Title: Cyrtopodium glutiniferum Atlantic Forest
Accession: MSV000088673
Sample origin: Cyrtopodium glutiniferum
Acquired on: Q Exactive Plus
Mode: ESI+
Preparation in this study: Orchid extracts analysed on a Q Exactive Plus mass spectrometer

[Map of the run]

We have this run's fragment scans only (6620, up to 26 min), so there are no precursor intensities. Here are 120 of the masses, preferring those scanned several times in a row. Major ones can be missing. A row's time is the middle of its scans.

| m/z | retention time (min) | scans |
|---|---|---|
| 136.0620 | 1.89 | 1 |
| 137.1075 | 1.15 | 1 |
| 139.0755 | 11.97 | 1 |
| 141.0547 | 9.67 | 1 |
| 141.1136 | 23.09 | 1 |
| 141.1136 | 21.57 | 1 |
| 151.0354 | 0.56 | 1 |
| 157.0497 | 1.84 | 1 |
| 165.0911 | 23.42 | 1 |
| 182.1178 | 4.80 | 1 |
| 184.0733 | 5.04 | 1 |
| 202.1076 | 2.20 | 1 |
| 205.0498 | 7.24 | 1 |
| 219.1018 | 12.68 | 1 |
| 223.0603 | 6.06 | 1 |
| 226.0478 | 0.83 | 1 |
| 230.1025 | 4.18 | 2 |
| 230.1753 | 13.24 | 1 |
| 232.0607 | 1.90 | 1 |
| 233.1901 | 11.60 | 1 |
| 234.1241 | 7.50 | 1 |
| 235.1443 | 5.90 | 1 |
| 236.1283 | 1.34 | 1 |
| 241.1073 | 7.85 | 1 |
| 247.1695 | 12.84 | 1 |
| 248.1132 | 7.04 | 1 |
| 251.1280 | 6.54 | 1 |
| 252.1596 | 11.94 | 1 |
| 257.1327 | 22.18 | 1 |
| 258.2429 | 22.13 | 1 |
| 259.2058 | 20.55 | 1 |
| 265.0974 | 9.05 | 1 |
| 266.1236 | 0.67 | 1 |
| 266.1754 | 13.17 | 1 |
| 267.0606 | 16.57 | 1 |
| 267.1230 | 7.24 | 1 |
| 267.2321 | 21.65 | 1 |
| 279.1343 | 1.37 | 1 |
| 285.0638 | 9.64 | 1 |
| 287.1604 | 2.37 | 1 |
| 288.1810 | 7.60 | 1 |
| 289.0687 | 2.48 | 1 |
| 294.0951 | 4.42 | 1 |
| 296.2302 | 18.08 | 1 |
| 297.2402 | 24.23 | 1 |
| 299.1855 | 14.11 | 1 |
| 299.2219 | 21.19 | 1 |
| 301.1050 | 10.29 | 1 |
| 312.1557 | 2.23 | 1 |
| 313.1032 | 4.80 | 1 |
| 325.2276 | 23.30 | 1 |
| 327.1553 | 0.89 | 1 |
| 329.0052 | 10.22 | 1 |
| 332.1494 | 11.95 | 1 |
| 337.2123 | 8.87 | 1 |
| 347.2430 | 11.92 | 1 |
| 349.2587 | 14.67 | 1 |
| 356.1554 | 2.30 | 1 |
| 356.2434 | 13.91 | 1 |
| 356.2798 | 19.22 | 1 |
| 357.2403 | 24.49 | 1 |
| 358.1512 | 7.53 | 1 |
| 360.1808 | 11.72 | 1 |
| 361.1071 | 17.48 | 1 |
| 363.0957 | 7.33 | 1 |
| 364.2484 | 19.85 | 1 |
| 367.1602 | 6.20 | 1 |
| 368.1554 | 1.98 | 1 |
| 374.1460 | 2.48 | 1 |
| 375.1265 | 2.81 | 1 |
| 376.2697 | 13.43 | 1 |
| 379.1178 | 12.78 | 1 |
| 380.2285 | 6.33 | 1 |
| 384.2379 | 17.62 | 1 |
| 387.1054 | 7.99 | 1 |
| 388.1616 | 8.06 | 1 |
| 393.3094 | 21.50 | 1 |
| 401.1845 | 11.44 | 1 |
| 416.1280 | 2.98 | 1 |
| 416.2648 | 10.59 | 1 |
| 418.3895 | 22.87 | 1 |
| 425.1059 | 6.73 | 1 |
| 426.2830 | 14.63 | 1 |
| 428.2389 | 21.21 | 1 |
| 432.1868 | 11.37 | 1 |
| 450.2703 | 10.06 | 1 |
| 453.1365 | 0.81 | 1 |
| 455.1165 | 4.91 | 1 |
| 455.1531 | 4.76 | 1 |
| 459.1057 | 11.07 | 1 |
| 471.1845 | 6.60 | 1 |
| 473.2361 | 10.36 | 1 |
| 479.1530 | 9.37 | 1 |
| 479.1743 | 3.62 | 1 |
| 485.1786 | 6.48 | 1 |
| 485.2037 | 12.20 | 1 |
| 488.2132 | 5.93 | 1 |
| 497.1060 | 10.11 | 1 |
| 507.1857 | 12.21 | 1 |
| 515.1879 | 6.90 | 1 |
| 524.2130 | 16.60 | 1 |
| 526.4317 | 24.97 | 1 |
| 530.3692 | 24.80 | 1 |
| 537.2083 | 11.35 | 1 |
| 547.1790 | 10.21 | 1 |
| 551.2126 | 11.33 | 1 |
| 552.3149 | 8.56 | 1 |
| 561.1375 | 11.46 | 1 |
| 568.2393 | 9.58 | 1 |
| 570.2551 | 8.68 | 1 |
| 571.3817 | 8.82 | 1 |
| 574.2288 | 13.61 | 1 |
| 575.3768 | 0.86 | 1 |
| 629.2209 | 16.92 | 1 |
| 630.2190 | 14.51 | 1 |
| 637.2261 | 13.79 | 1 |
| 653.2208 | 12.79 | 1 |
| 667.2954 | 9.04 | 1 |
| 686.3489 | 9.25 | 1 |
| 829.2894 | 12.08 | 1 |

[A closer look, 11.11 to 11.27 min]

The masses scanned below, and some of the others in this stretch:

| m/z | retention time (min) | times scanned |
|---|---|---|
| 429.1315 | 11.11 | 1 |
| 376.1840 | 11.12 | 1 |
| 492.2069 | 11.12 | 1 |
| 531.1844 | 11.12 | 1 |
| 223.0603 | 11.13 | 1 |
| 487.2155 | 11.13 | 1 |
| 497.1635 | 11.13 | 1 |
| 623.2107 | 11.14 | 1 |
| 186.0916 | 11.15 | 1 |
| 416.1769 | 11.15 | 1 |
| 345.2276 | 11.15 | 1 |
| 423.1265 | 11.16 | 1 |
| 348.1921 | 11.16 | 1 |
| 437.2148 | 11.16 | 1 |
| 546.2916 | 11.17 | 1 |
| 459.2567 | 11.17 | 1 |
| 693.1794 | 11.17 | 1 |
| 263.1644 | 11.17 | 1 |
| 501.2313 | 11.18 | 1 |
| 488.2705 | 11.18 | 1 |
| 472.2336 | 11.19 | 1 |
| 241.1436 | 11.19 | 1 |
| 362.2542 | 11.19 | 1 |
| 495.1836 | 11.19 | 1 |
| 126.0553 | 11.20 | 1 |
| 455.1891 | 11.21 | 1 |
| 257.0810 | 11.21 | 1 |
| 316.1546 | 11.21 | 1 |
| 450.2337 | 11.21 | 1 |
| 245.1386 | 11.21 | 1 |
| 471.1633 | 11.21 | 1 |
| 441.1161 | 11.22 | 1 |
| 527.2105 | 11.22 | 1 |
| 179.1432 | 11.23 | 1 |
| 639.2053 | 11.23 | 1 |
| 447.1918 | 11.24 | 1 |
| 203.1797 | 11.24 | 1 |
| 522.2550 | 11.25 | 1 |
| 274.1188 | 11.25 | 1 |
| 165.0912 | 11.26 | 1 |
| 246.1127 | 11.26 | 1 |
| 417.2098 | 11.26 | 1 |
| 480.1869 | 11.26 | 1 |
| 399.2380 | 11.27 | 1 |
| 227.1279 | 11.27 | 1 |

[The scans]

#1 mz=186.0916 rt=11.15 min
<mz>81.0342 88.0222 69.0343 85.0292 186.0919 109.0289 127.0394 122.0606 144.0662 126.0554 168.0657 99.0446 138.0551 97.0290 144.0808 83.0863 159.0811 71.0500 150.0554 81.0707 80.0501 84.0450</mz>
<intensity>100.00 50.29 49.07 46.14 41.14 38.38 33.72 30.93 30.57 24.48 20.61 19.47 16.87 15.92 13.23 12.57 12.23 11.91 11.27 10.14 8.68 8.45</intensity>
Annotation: Ion formula probably C12H12NO+.

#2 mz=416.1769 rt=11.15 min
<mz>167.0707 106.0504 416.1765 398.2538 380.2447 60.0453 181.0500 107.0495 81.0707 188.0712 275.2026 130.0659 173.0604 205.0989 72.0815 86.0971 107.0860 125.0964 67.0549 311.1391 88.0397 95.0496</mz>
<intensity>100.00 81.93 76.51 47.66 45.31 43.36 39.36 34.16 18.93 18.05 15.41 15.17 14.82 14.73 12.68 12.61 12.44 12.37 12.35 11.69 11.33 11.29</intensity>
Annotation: Fragments with one fitting formula: 130.0659 C9H8N+, 125.0964 C8H13O+, 107.0860 C8H11+, 107.0495 C7H7O+, 106.0504 C3H8NO3+, 95.0496 C6H7O+, 88.0397 C3H6NO2+, 86.0971 C5H12N+, 72.0815 C4H10N+, 67.0549 C5H7+. Often a marker: 130.0659 (indole methylene); isomers are possible.

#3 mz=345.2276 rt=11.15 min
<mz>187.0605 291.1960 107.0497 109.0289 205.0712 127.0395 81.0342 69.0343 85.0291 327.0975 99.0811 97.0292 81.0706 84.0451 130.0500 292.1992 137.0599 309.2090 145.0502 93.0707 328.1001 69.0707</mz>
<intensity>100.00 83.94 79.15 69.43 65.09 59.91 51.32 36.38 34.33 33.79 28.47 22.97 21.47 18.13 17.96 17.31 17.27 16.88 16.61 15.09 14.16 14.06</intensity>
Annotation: [M+H]+ of C18H32O6; a weak lead is delta14-9-PhytoF, CCC(O)C=CC(O)C1CC(O)C(CCCCCCCC(=O)O)O1 or something close to it.
Chance of each structure for C18H32O6 [M+H]+:
- delta14-9-PhytoF, CCC(O)C=CC(O)C1CC(O)C(CCCCCCCC(=O)O)O1 0.04
- delta14-10-PhytoF, CCC(O)C=CC1OC(C(O)CCCCCCCC(=O)O)CC1O 0.03
- other 0.93
Peak formulas, by exact mass:
- 291.1960: C18H27O3+ (loss of 3 H2O)
- 205.0712: C8H13O6+
- 187.0605: C8H11O5+
- 145.0502: C6H9O4+
- 137.0599: C8H9O2+
- 127.0395: C6H7O3+
- 109.0289: C6H5O2+
- 107.0497: C7H7O+
- 99.0811: C6H11O+
- 97.0292: C5H5O2+
- 93.0707: C7H9+
- 85.0291: C4H5O2+
- 81.0706: C6H9+
- 81.0342: C5H5O+
- 69.0707: C5H9+
- 69.0343: C4H5O+

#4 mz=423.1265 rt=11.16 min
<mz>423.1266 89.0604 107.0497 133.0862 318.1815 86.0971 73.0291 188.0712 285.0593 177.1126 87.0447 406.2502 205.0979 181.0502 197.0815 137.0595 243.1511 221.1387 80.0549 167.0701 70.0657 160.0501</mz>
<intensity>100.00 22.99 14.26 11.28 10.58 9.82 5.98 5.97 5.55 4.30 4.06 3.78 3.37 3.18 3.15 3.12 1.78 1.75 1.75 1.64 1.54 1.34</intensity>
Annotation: Fragments with one fitting formula: 133.0862 C6H13O3+, 107.0497 C7H7O+, 89.0604 C4H9O2+, 87.0447 C4H7O2+, 86.0971 C5H12N+, 73.0291 C3H5O2+, 70.0657 C4H8N+. Often a marker: 133.0862 (polyethylene glycol unit), 89.0604 (polyethylene glycol unit), 86.0971 (leucine or isoleucine immonium); isomers are possible.

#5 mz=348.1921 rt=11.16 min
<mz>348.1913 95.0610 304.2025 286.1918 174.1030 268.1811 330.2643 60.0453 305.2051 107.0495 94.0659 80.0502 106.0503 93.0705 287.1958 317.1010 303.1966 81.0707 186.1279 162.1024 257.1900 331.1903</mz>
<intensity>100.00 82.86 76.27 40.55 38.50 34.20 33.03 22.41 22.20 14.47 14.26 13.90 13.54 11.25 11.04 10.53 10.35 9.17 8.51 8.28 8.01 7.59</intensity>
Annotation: Neutral losses: CO2 to 304.2025. Candidate ion formulas, none certain: C18H26N3O4+ 0.53. If right, neutral C18H25N3O4, [M+H]+. Assuming C18H26N3O4+: assigned ions: 304.2025 C17H26N3O2+, 286.1918 C17H24N3O+, 268.1811 C17H22N3+, 186.1279 C13H16N+, 174.1030 C10H12N3+, 162.1024 C9H12N3+, 107.0495 C7H7O+, 106.0503 C3H8NO3+, 95.0610 C5H7N2+, 94.0659 C6H8N+, 93.0705 C7H9+, 81.0707 C6H9+, 80.0502 C5H6N+, 60.0453 C2H6NO+.

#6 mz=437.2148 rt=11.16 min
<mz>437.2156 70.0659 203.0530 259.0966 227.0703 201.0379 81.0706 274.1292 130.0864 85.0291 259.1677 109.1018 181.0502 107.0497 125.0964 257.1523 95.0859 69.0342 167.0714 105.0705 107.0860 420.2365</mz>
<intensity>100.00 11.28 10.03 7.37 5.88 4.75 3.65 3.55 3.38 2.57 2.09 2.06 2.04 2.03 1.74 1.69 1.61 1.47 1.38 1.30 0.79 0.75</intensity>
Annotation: Neutral losses: C6H12O6 to 257.1523. Fragments with one fitting formula: 167.0714 C9H11O3+, 130.0864 C6H12NO2+, 125.0964 C8H13O+, 109.1018 C8H13+, 107.0860 C8H11+, 107.0497 C7H7O+, 105.0705 C8H9+, 95.0859 C7H11+, 85.0291 C4H5O2+, 81.0706 C6H9+, 70.0659 C4H8N+, 69.0342 C4H5O+. Often a marker: 70.0659 (proline immonium); isomers are possible.

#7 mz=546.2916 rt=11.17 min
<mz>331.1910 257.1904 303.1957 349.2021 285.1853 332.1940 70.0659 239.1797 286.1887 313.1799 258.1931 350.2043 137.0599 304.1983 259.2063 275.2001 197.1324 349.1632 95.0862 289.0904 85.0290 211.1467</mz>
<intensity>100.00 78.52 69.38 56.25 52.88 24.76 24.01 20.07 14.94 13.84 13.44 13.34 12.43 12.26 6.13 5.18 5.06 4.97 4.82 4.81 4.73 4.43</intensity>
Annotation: Composition C26H44NO11+; not identified further.

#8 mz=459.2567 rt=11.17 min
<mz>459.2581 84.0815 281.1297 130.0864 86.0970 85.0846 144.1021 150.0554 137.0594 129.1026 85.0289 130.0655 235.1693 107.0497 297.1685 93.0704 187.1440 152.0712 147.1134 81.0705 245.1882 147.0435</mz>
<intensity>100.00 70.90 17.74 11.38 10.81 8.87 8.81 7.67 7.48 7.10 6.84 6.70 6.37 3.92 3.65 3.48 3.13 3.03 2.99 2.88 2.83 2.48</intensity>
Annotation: Fragments with one fitting formula: 144.1021 C7H14NO2+, 130.0864 C6H12NO2+, 130.0655 C9H8N+, 129.1026 C6H13N2O+, 107.0497 C7H7O+, 86.0970 C5H12N+, 85.0289 C4H5O2+, 84.0815 C5H10N+. Often a marker: 86.0970 (leucine or isoleucine immonium), 84.0815 (lysine or pipecolate immonium); isomers are possible. Candidate ion formulas, none certain: C19H35N6O7+ 0.21.

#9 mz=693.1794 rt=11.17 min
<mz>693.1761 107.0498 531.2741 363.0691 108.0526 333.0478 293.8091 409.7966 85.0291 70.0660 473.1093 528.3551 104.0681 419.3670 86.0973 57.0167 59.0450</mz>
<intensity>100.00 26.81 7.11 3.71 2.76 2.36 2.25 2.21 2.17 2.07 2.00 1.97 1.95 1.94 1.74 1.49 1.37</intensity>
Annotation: Fragments with one fitting formula: 107.0498 C7H7O+, 85.0291 C4H5O2+.

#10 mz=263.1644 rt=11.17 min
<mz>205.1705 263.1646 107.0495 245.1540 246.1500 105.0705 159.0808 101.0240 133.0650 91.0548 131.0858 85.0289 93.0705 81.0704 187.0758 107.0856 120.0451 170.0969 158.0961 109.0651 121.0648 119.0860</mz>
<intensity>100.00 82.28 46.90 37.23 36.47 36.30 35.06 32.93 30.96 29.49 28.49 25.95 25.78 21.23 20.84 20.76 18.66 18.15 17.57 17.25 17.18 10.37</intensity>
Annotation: Composition C16H23O3+; not identified further.
Peak formulas, by exact mass:
- 263.1646: C16H23O3+ (precursor)
- 245.1540: C16H21O2+ (loss of H2O)
- 159.0808: C11H11O+
- 133.0650: C9H9O+
- 131.0858: C10H11+
- 121.0648: C8H9O+
- 119.0860: C9H11+
- 109.0651: C7H9O+
- 107.0856: C8H11+
- 107.0495: C7H7O+
- 105.0705: C8H9+
- 101.0240: C4H5O3+
- 93.0705: C7H9+
- 91.0548: C7H7+
- 85.0289: C4H5O2+
- 81.0704: C6H9+

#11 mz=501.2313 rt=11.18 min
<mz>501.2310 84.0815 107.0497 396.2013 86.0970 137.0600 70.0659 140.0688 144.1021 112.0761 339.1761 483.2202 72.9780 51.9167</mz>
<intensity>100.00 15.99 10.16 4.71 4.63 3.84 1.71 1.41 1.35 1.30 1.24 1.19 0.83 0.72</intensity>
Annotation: Fragments with one fitting formula: 144.1021 C7H14NO2+, 112.0761 C6H10NO+, 107.0497 C7H7O+, 86.0970 C5H12N+, 84.0815 C5H10N+. Often a marker: 86.0970 (leucine or isoleucine immonium), 84.0815 (lysine or pipecolate immonium); isomers are possible.

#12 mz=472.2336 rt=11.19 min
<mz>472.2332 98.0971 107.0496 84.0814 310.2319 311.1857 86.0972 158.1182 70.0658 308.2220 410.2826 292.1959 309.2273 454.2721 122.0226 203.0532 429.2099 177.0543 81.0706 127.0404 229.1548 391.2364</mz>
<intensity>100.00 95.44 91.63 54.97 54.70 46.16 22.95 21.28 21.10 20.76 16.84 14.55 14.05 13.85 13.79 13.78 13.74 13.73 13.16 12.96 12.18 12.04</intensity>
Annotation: Fragments with one fitting formula: 158.1182 C8H16NO2+, 107.0496 C7H7O+, 98.0971 C6H12N+, 86.0972 C5H12N+, 84.0814 C5H10N+, 81.0706 C6H9+, 70.0658 C4H8N+. Often a marker: 86.0972 (leucine or isoleucine immonium), 84.0814 (lysine or pipecolate immonium), 70.0658 (proline immonium); isomers are possible.

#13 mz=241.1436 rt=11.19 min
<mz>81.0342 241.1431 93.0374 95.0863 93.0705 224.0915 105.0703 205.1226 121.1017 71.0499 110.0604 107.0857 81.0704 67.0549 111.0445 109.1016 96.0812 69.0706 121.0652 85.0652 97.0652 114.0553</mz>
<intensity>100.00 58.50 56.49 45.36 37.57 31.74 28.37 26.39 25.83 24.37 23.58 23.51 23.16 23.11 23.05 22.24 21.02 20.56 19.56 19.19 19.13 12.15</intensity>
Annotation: Ion C13H21O4+, likely [M+H]+ of C13H20O4; structure open.
Peak formulas, by exact mass:
- 241.1431: C13H21O4+ (precursor)
- 205.1226: C13H17O2+ (loss of 2 H2O)
- 121.1017: C9H13+
- 121.0652: C8H9O+
- 111.0445: C6H7O2+
- 109.1016: C8H13+
- 107.0857: C8H11+
- 105.0703: C8H9+
- 97.0652: C6H9O+
- 95.0863: C7H11+
- 93.0705: C7H9+
- 85.0652: C5H9O+
- 81.0704: C6H9+
- 81.0342: C5H5O+
- 71.0499: C4H7O+
- 69.0706: C5H9+
- 67.0549: C5H7+

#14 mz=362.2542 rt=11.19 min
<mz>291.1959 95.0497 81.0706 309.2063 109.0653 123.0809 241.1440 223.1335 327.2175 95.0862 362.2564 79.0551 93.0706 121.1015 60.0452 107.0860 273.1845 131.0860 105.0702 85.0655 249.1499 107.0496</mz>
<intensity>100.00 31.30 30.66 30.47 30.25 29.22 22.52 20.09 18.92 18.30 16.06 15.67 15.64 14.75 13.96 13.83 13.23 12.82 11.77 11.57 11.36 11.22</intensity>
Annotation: Elutes with scan 3, and together they fit one molecule, C18H32O6, as [M+H]+ there and [M+NH4]+ here. That would make the ion C18H36NO6+.
Chance of each structure for C18H32O6 [M+NH4]+:
- delta14-10-PhytoF, CCC(O)C=CC1OC(C(O)CCCCCCCC(=O)O)CC1O 0.12
- delta14-9-PhytoF, CCC(O)C=CC(O)C1CC(O)C(CCCCCCCC(=O)O)O1 0.06
- FA 18:2+4O, CCC(O)C1CC(O)C(C=CC(O)CCCCCCCC(=O)O)O1 0.06
- delta10-13-PhytoF, CCC1OC(C(O)C=CC(O)CCCCCCCC(=O)O)CC1O 0.05
- other 0.71
Peak formulas, by exact mass:
- 362.2564: C18H36NO6+ (precursor)
- 327.2175: C18H31O5+ (loss of H2O + NH3)
- 291.1959: C18H27O3+
- 249.1499: C15H21O3+
- 131.0860: C10H11+
- 123.0809: C8H11O+
- 121.1015: C9H13+
- 109.0653: C7H9O+
- 107.0860: C8H11+
- 107.0496: C7H7O+
- 105.0702: C8H9+
- 95.0862: C7H11+
- 95.0497: C6H7O+
- 93.0706: C7H9+
- 85.0655: C5H9O+
- 81.0706: C6H9+
- 79.0551: C6H7+

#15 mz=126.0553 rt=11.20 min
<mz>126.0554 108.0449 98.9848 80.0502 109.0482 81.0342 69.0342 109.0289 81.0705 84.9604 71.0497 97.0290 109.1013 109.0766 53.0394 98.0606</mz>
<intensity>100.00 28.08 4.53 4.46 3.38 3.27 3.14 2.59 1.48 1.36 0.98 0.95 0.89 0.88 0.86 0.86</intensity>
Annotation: Composition C6H8NO2+; not identified further.
Peak formulas, by exact mass:
- 126.0554: C6H8NO2+ (precursor)
- 109.0289: C6H5O2+ (loss of NH3)
- 108.0449: C6H6NO+ (loss of H2O)
- 81.0342: C5H5O+ (loss of CH3NO)
- 80.0502: C5H6N+ (loss of CH2O2)
- 69.0342: C4H5O+ (loss of C2H3NO)

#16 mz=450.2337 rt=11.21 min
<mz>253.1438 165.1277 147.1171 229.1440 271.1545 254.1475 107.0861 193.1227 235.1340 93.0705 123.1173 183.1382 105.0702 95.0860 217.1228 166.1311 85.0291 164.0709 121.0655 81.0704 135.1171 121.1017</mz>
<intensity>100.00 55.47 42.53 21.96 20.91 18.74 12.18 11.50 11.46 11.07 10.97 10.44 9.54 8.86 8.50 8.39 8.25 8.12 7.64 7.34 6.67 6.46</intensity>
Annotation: Ion C20H36NO10+, likely [M+NH4]+ of C20H32O10; structure open.
Peak formulas, by exact mass:
- 271.1545: C14H23O5+
- 253.1438: C14H21O4+
- 235.1340: C14H19O3+
- 229.1440: C12H21O4+
- 217.1228: C14H17O2+
- 193.1227: C12H17O2+
- 183.1382: C11H19O2+
- 165.1277: C11H17O+
- 164.0709: C9H10NO2+
- 147.1171: C11H15+
- 135.1171: C10H15+
- 123.1173: C9H15+
- 121.1017: C9H13+
- 121.0655: C8H9O+
- 107.0861: C8H11+
- 105.0702: C8H9+
- 95.0860: C7H11+
- 93.0705: C7H9+
- 85.0291: C4H5O2+
- 81.0704: C6H9+

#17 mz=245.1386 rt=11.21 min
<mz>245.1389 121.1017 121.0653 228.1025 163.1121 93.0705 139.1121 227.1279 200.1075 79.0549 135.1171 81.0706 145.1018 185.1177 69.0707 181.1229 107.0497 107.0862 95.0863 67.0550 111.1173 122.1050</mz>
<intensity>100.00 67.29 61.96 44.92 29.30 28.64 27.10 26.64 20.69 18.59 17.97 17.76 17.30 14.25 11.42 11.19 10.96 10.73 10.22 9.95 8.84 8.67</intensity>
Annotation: Ion C12H21O5+, likely [M+H]+ of C12H20O5; structure open.
Chance of each structure for C12H20O5 [M+H]+:
- Pandangolide 1a, CC1CCCCCC(O)C(=O)C(O)CC(=O)O1 0.09
- 6-[5-(carboxymethyl)oxolan-2-yl]hexanoic acid, O=C(O)CCCCCC1CCC(CC(=O)O)O1 0.05
- O=C(O)CCCCCCCC1OC(=O)CC1O 0.03
- other 0.83
Peak formulas, by exact mass:
- 245.1389: C12H21O5+ (precursor)
- 227.1279: C12H19O4+ (loss of H2O)
- 185.1177: C10H17O3+ (loss of C2H4O2)
- 181.1229: C11H17O2+ (loss of CH2O2 + H2O)
- 163.1121: C11H15O+
- 145.1018: C11H13+
- 139.1121: C9H15O+
- 135.1171: C10H15+
- 121.1017: C9H13+
- 121.0653: C8H9O+
- 111.1173: C8H15+
- 107.0862: C8H11+
- 107.0497: C7H7O+
- 95.0863: C7H11+
- 93.0705: C7H9+
- 81.0706: C6H9+
- 79.0549: C6H7+
- 69.0707: C5H9+
- 67.0550: C5H7+

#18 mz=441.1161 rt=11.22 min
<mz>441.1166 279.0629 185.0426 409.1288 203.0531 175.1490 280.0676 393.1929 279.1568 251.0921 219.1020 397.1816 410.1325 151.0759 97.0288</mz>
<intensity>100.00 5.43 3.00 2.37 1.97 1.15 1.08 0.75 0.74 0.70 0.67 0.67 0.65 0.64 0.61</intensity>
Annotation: Ion C21H22NaO9+, likely [M+Na]+ of C21H22O9; structure open.

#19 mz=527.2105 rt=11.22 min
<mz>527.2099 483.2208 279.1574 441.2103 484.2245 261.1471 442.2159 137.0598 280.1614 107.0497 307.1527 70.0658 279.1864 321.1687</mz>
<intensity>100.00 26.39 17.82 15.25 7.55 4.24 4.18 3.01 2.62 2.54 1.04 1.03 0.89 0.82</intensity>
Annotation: Ion C23H36NaO12+, likely [M+Na]+ of C23H36O12; structure open.
Peak formulas, by exact mass:
- 527.2099: C23H36NaO12+ (precursor)
- 483.2208: C22H36NaO10+ (loss of CO2)
- 441.2103: C20H34NaO9+ (loss of C3H2O3)
- 279.1574: C14H24NaO4+
- 261.1471: C14H22NaO3+
- 137.0598: C8H9O2+
- 107.0497: C7H7O+

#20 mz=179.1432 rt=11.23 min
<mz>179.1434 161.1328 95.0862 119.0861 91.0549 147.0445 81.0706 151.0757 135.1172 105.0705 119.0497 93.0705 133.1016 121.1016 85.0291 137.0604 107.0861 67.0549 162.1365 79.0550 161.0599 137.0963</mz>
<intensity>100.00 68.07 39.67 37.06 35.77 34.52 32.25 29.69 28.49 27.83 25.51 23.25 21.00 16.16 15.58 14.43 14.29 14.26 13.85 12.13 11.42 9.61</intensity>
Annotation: Composition C12H19O+; not identified further.
Peak formulas, by exact mass:
- 179.1434: C12H19O+ (precursor)
- 161.1328: C12H17+ (loss of H2O)
- 137.0963: C9H13O+ (loss of C3H6)
- 135.1172: C10H15+ (loss of C2H4O)
- 133.1016: C10H13+ (loss of C2H6O)
- 121.1016: C9H13+ (loss of C3H6O)
- 119.0861: C9H11+ (loss of C3H8O)
- 107.0861: C8H11+ (loss of C4H8O)
- 105.0705: C8H9+ (loss of C4H10O)
- 95.0862: C7H11+ (loss of C5H8O)
- 93.0705: C7H9+ (loss of C5H10O)
- 91.0549: C7H7+ (loss of C5H12O)
- 81.0706: C6H9+ (loss of C6H10O)
- 79.0550: C6H7+
- 67.0549: C5H7+

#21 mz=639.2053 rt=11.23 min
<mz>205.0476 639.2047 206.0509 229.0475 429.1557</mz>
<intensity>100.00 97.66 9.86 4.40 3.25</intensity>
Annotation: Ion C31H36NaO13+, likely [M+Na]+ of C31H36O13; structure open.
Peak formulas, by exact mass:
- 639.2047: C31H36NaO13+ (precursor)
- 229.0475: C11H10NaO4+
- 205.0476: C9H10NaO4+

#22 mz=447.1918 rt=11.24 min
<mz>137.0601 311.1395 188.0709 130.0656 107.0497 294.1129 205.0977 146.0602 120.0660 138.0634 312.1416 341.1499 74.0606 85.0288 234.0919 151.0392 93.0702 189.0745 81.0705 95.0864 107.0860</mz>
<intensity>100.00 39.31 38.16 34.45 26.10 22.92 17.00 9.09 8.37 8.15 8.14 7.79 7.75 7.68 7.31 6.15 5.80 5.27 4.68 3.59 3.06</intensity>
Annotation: Ion C26H27N2O5+, likely [M+H]+ of C26H26N2O5; structure open.
Peak formulas, by exact mass:
- 311.1395: C18H19N2O3+
- 294.1129: C18H16NO3+
- 234.0919: C16H12NO+
- 205.0977: C11H13N2O2+
- 188.0709: C11H10NO2+
- 151.0392: C8H7O3+
- 146.0602: C9H8NO+
- 137.0601: C8H9O2+
- 130.0656: C9H8N+
- 120.0660: C4H10NO3+
- 107.0497: C7H7O+
- 93.0702: C7H9+
- 85.0288: C4H5O2+
- 81.0705: C6H9+
- 74.0606: C3H8NO+

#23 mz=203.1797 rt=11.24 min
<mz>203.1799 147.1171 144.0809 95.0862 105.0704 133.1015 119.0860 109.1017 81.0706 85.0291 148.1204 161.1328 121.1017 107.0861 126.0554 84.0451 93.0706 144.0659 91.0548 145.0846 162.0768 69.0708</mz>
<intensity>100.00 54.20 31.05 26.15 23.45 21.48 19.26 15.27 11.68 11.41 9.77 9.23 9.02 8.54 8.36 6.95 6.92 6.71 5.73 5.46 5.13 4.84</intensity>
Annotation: Composition C15H23+; not identified further.
Peak formulas, by exact mass:
- 203.1799: C15H23+ (precursor)
- 161.1328: C12H17+ (loss of C3H6)
- 147.1171: C11H15+ (loss of C4H8)
- 133.1015: C10H13+ (loss of C5H10)
- 121.1017: C9H13+ (loss of C6H10)
- 119.0860: C9H11+ (loss of C6H12)
- 109.1017: C8H13+ (loss of C7H10)
- 107.0861: C8H11+ (loss of C7H12)
- 105.0704: C8H9+ (loss of C7H14)
- 95.0862: C7H11+
- 93.0706: C7H9+
- 91.0548: C7H7+
- 81.0706: C6H9+
- 69.0708: C5H9+

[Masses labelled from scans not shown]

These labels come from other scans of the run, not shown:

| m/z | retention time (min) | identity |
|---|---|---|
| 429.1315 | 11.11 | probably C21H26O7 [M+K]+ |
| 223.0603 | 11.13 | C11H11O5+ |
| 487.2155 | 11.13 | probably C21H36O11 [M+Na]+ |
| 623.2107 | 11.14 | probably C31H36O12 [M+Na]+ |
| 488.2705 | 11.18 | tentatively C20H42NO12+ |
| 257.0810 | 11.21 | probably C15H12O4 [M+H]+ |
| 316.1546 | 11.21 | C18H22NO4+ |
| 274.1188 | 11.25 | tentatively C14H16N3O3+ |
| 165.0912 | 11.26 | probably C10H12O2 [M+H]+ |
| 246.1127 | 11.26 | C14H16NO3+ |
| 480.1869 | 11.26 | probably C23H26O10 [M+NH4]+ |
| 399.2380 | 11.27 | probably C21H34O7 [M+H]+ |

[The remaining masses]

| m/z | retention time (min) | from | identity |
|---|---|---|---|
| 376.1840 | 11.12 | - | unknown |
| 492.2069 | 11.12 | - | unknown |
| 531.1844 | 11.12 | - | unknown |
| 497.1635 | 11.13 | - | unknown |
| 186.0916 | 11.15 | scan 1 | tentatively C12H12NO+ |
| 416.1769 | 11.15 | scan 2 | unknown |
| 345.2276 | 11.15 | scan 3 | tentatively delta14-9-PhytoF or an isomer, C18H32O6 [M+H]+ |
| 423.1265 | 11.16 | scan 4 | unknown |
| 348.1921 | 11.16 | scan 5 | unknown |
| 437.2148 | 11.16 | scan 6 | unknown |
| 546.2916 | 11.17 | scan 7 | probably C26H44NO11+ |
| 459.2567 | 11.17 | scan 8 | unknown |
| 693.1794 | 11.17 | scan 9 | unknown |
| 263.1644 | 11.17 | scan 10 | C16H23O3+ |
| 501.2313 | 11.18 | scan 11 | unknown |
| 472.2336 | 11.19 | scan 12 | unknown |
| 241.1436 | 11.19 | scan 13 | probably C13H20O4 [M+H]+ |
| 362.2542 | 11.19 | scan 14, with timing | probably [M+NH4]+ of the molecule that gives 345.2276 (tentatively delta14-9-PhytoF or an isomer) |
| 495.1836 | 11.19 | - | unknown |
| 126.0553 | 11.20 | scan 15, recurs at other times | C6H8NO2+ (perhaps background, or a peak's tail) |
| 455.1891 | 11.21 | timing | probably [M+Na]+ of the molecule that gives 450.2337 (C20H32O10) |
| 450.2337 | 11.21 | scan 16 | probably C20H32O10 [M+NH4]+ |
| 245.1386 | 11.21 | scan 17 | probably C12H20O5 [M+H]+ |
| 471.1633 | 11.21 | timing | probably [M+K]+ of the molecule that gives 450.2337 (C20H32O10) |
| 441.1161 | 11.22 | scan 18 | probably C21H22O9 [M+Na]+ |
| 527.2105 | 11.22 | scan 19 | probably C23H36O12 [M+Na]+ |
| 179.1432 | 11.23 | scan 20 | C12H19O+ |
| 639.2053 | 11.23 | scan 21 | probably C31H36O13 [M+Na]+ |
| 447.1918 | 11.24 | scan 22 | probably C26H26N2O5 [M+H]+ |
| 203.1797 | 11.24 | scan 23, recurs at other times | C15H23+ (perhaps background, or a peak's tail) |
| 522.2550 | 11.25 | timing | probably [M+NH4]+ of the molecule that gives 527.2105 (C23H36O12) |
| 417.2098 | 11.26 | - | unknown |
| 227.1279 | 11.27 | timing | probably [M+H-H2O]+ of the molecule that gives 245.1386 (C12H20O5) |

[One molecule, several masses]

- At 11.15 min, 2 masses probably come from one molecule, tentatively delta14-9-PhytoF or an isomer (C18H32O6): 345.2276 [M+H]+ and 362.2542 [M+NH4]+.
- At 11.21 min, 3 masses probably come from one molecule, C20H32O10: 450.2337 [M+NH4]+, 455.1891 [M+Na]+ and 471.1633 [M+K]+.
- At 11.21 min, 2 masses probably come from one molecule, C12H20O5: 245.1386 [M+H]+ and 227.1279 [M+H-H2O]+.
- At 11.22 min, 2 masses probably come from one molecule, C23H36O12: 527.2105 [M+Na]+ and 522.2550 [M+NH4]+.